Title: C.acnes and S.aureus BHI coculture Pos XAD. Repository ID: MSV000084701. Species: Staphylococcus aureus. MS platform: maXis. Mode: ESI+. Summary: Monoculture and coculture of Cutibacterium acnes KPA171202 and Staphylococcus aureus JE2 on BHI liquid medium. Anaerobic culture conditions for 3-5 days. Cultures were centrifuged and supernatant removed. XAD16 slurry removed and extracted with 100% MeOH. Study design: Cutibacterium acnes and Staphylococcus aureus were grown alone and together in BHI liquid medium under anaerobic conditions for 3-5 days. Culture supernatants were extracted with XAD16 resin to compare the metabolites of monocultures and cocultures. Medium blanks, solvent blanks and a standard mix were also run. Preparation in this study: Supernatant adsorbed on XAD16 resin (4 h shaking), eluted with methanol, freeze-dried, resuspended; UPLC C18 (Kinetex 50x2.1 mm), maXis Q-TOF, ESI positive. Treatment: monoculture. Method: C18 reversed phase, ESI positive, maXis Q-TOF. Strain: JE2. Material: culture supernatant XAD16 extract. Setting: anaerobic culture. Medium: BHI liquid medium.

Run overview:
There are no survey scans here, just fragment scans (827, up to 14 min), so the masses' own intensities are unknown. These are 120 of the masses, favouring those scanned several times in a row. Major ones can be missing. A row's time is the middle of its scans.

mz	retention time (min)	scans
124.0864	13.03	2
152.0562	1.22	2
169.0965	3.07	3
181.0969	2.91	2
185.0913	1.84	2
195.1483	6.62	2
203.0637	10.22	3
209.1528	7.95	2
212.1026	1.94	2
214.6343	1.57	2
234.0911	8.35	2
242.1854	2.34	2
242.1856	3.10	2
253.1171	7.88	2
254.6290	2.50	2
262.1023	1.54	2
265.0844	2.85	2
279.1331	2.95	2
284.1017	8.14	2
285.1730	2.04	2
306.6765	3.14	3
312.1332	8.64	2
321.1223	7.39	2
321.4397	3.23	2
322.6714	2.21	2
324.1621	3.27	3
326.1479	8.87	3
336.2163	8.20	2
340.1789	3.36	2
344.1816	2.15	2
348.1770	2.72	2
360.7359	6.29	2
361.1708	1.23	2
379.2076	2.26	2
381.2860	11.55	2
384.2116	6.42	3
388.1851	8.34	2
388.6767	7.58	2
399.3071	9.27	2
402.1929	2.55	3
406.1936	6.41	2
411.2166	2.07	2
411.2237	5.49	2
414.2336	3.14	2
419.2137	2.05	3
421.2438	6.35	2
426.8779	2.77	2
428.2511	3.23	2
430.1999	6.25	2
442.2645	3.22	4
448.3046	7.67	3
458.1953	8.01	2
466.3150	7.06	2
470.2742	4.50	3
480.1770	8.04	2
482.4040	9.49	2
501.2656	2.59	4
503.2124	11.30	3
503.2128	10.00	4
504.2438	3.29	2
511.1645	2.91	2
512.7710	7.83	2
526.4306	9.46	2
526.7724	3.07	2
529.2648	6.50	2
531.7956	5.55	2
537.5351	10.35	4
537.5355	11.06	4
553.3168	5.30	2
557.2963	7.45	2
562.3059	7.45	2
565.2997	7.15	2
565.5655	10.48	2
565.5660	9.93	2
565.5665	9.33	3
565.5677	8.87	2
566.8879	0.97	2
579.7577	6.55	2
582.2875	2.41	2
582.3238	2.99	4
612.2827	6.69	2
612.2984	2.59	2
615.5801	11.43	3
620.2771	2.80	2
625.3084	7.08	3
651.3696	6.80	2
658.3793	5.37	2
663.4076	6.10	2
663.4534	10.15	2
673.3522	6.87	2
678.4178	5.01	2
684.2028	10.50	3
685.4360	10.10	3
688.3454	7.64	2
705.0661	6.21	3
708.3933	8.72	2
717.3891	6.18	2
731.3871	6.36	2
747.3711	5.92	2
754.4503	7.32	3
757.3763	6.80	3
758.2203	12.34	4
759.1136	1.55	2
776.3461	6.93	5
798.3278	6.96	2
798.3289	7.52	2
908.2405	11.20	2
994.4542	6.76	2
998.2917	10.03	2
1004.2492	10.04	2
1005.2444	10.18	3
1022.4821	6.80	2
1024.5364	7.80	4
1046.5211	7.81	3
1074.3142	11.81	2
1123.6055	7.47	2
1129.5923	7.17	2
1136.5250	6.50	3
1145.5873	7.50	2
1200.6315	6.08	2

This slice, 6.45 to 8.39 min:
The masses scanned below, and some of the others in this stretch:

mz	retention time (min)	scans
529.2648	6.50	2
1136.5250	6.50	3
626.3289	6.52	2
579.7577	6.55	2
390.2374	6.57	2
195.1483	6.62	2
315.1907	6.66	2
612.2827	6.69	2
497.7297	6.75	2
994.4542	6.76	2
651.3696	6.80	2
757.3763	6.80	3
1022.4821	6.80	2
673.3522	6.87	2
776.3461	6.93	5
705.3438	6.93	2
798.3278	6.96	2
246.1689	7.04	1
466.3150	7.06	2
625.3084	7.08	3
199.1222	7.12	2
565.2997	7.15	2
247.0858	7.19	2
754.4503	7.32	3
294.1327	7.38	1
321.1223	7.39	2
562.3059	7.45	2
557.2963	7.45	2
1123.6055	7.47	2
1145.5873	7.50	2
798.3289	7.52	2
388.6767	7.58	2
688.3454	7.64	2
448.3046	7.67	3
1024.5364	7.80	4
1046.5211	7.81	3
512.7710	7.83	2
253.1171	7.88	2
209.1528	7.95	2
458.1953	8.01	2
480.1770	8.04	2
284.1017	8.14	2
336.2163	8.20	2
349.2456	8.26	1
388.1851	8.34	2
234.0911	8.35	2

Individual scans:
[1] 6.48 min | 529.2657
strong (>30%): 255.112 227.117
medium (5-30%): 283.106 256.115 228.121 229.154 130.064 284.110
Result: Ion formula probably C27H37N4O7+. Another ion of the same compound would help confirm this. Estimated probability 0.69.
Peaks: m/z 130.064 C9H8N+; m/z 227.117 C14H15N2O+; m/z 229.154 C11H21N2O3+; m/z 255.112 C15H15N2O2+; m/z 283.106 C16H15N2O3+

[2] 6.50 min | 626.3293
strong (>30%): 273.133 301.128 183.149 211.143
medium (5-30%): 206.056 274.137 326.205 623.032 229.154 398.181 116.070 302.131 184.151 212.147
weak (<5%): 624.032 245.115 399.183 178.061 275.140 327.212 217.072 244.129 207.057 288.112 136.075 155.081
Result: Likely formula C31H43N7O7 ([M+H]+, ion C31H44N7O7+). Estimated probability 0.85.
Peaks: m/z 116.070 C5H10NO2+; m/z 183.149 C10H19N2O+; m/z 211.143 C11H19N2O2+; m/z 229.154 C11H21N2O3+; m/z 398.181 C20H24N5O4+

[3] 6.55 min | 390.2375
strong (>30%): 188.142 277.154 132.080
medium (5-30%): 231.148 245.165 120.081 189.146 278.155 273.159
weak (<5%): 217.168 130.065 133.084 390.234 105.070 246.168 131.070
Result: Ion formula probably C21H32N3O4+. Estimated probability 0.78.
Peaks: m/z 120.081 C8H10N+; m/z 132.080 C9H10N+; m/z 188.142 C13H18N+; m/z 231.148 C14H19N2O+; m/z 245.165 C15H21N2O+; m/z 273.159 C16H21N2O2+; m/z 277.154 C15H21N2O3+; m/z 390.234 C21H32N3O4+ precursor

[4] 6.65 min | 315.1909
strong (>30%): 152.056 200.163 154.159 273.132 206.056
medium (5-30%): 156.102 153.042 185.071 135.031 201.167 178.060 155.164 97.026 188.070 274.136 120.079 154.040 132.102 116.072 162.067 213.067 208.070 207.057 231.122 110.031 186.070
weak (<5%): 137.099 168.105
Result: Fragments with one fitting formula: 154.159 C10H20N+, 132.102 C6H14NO2+.

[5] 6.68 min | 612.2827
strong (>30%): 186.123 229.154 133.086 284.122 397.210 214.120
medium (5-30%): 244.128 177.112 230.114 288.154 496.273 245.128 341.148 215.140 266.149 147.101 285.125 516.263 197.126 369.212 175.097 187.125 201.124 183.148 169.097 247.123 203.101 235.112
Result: Fragments with one fitting formula: 147.101 C7H15O3+.

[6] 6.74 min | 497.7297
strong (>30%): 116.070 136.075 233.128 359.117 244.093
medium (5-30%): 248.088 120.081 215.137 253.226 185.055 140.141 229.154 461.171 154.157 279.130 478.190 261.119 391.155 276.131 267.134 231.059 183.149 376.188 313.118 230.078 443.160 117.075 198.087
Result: Fragments with one fitting formula: 120.081 C8H10N+, 116.070 C5H10NO2+. Commonly read as 120.081 (phenylalanine immonium), though other structures fit.

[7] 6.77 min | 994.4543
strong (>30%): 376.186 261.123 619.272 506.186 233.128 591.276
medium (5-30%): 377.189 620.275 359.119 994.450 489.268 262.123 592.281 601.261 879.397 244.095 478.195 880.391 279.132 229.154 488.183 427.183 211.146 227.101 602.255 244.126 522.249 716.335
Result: Ion formula probably C47H64N9O15+. Estimated probability 0.61.
Peaks: m/z 211.146 C16H19+; m/z 227.101 C10H15N2O4+; m/z 229.154 C11H21N2O3+; m/z 233.128 C13H17N2O2+; m/z 244.095 C14H14NO3+; m/z 261.123 C14H17N2O3+; m/z 279.132 C14H19N2O4+; m/z 994.450 C47H64N9O15+ precursor

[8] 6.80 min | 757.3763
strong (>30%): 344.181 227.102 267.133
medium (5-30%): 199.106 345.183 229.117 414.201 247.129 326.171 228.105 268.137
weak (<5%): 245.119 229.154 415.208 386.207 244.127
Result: Ion formula probably C37H53N6O11+. Estimated probability 0.78.
Peaks: m/z 199.106 C9H15N2O3+; m/z 344.181 C15H26N3O6+; m/z 414.201 C22H28N3O5+

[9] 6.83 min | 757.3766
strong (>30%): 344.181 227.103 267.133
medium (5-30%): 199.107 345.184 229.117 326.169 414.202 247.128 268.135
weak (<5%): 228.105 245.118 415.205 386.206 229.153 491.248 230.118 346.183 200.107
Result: Ion formula probably C37H53N6O11+. Estimated probability 0.78.
Peaks: m/z 199.107 C9H15N2O3+; m/z 229.117 C10H17N2O4+; m/z 326.169 C15H24N3O5+; m/z 344.181 C15H26N3O6+

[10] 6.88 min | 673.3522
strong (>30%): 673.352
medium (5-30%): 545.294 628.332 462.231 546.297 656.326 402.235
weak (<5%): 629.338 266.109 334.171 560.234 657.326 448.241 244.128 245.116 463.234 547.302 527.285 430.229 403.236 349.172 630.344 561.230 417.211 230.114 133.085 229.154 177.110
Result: Likely formula C31H50N6O9 ([M+Na]+, ion C31H50N6NaO9+). Estimated probability 0.78.
Peaks: m/z 244.128 C10H18N3O4+; m/z 245.116 C15H17O3+; m/z 527.285 C28H39N4O6+; m/z 628.332 C30H47N5NaO8+ loss of CH3NO; m/z 630.344 C30H49N5NaO8+ loss of HNCO; m/z 656.326 C31H47N5NaO9+ loss of NH3; m/z 673.352 C31H50N6NaO9+ precursor

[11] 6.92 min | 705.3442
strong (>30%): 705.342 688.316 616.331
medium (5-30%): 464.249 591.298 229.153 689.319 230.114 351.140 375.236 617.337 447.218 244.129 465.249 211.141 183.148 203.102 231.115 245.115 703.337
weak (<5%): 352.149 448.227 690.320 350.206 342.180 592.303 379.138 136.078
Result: Precursor loses NH3 to 688.316. Candidate ion formulas, none certain: C36H50N4NaO9+ 0.15.

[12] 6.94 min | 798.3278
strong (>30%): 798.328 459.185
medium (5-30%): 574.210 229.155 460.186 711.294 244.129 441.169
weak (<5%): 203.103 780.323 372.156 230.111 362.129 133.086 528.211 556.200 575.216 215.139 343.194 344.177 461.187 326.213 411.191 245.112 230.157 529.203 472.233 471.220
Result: Likely formula C35H49N7O13 ([M+Na]+, ion C35H49N7NaO13+). Another ion of the same compound would help confirm this. Estimated probability 0.83.
Peaks: m/z 133.086 C6H13O3+; m/z 215.139 C13H20NaO+; m/z 326.213 C10H28N7O5+; m/z 798.328 C35H49N7NaO13+ precursor

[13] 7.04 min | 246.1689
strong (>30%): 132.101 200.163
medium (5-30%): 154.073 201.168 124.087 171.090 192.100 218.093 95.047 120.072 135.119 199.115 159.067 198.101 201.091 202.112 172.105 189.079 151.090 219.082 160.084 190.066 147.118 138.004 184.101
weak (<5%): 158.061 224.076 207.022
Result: The ion is C12H24NO4+. Estimated probability 0.99.
Peaks: m/z 132.101 C6H14NO2+; m/z 200.163 C11H22NO2+ loss of CH2O2

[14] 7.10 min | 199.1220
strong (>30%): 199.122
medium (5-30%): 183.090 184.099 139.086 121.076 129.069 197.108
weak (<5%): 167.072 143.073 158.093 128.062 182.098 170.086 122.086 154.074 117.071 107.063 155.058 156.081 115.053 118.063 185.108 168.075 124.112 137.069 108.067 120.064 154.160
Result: Likely formula C13H14N2 ([M+H]+, ion C13H15N2+). A better scan would help confirm this. Estimated probability 0.83.
Peaks: m/z 121.076 C7H9N2+ loss of C6H6; m/z 129.069 C10H9+ loss of C3H6N2; m/z 143.073 C10H9N+•; m/z 156.081 C11H10N+ loss of C2H5N; m/z 167.072 C12H9N+•; m/z 183.090 C12H11N2+ loss of CH4; m/z 184.099 C12H12N2+•; m/z 199.122 C13H15N2+ precursor

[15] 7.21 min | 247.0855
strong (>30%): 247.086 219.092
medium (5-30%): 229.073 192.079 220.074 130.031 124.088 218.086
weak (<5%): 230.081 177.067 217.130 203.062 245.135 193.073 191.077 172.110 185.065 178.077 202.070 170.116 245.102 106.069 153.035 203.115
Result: Likely formula C16H10N2O ([M+H]+, ion C16H11N2O+). Estimated probability 0.86.
Peaks: m/z 192.079 C14H10N+ loss of C2HNO; m/z 219.092 C15H11N2+ loss of CO; m/z 220.074 C15H10NO+ loss of HCN; m/z 247.086 C16H11N2O+ precursor
Candidates for C16H10N2O [M+H]+, with the chance of each: Oc1ccc2c(c1)c1ccccc1c1nccnc21 (in silico), p=4%; Oc1cccc2c3nccnc3c3ccccc3c12 (in silico), p=4%; Oc1ccc2c(c1)ncc1c3ccccc3ncc21 (in silico), p=3%; something else, p=89%

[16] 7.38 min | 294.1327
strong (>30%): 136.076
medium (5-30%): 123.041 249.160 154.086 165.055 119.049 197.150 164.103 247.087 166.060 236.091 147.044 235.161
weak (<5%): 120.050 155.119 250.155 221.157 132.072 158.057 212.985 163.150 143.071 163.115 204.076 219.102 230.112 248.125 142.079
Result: Likely formula C15H19NO5 ([M+H]+, ion C15H20NO5+). Estimated probability 0.94. Class: Carboxylic acids and derivatives.
Peaks: m/z 119.049 C8H7O+; m/z 136.076 C8H10NO+; m/z 147.044 C9H7O2+; m/z 154.086 C8H12NO2+; m/z 236.091 C12H14NO4+ loss of C3H6O

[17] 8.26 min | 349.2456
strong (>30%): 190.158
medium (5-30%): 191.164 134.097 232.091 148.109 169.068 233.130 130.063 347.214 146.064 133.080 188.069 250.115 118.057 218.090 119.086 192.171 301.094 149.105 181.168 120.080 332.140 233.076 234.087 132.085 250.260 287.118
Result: Likely formula C20H32N2O3 ([M+H]+, ion C20H33N2O3+). A better scan would help confirm this. Estimated probability 0.73.
Peaks: m/z 120.080 C8H10N+; m/z 134.097 C9H12N+; m/z 181.168 C11H21N2+; m/z 188.069 C11H10NO2+; m/z 190.158 C13H20N+

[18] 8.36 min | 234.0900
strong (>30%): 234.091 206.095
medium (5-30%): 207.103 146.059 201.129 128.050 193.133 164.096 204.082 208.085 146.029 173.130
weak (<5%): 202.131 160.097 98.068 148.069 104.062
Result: Likely formula C16H11NO ([M+H]+, ion C16H12NO+). Estimated probability 0.95.
Peaks: m/z 128.050 C9H6N+; m/z 146.059 C9H8NO+ loss of C7H4; m/z 206.095 C15H12N+ loss of CO; m/z 234.091 C16H12NO+ precursor

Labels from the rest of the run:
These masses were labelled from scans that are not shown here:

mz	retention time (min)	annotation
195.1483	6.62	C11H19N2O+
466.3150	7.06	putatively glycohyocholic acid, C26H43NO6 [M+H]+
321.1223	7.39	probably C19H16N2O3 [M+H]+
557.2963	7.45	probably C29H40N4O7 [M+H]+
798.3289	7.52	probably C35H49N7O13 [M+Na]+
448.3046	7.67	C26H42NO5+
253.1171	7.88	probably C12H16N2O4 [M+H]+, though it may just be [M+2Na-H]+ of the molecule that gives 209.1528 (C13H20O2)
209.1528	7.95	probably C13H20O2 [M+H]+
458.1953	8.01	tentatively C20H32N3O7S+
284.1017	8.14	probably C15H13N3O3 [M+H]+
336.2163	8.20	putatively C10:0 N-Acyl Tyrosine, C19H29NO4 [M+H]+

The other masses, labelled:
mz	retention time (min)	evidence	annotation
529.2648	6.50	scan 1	tentatively C27H37N4O7+
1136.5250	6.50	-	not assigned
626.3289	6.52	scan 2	probably C31H43N7O7 [M+H]+
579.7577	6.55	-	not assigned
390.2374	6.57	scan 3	tentatively C21H32N3O4+
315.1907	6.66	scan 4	not assigned
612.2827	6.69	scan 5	not assigned
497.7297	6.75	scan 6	not assigned
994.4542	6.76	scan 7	tentatively C47H64N9O15+
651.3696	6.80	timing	probably [M+H]+ of the molecule that gives 673.3522 (C31H50N6O9)
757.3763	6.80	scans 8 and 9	tentatively C37H53N6O11+
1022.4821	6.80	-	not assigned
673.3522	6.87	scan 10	probably C31H50N6O9 [M+Na]+
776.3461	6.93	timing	probably [M+H]+ of the molecule that gives 798.3278 (C35H49N7O13)
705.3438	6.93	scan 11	not assigned
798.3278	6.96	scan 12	probably C35H49N7O13 [M+Na]+
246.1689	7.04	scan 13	C12H24NO4+
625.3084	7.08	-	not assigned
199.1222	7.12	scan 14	probably C13H14N2 [M+H]+
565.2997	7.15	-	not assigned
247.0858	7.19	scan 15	probably C16H10N2O [M+H]+
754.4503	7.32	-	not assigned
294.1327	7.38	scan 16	probably C15H19NO5 [M+H]+
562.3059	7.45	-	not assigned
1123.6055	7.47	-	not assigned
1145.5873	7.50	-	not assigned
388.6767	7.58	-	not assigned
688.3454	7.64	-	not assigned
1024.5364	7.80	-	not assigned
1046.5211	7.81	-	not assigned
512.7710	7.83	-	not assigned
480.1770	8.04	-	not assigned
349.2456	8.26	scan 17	probably C20H32N2O3 [M+H]+
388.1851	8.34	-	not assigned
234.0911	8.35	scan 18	probably C16H11NO [M+H]+

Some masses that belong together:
- At 6.87 min, 2 masses probably come from one molecule, C31H50N6O9: 673.3522 [M+Na]+ and 651.3696 [M+H]+.
- At 6.96 min, 2 masses probably come from one molecule, C35H49N7O13: 798.3278 [M+Na]+ and 776.3461 [M+H]+.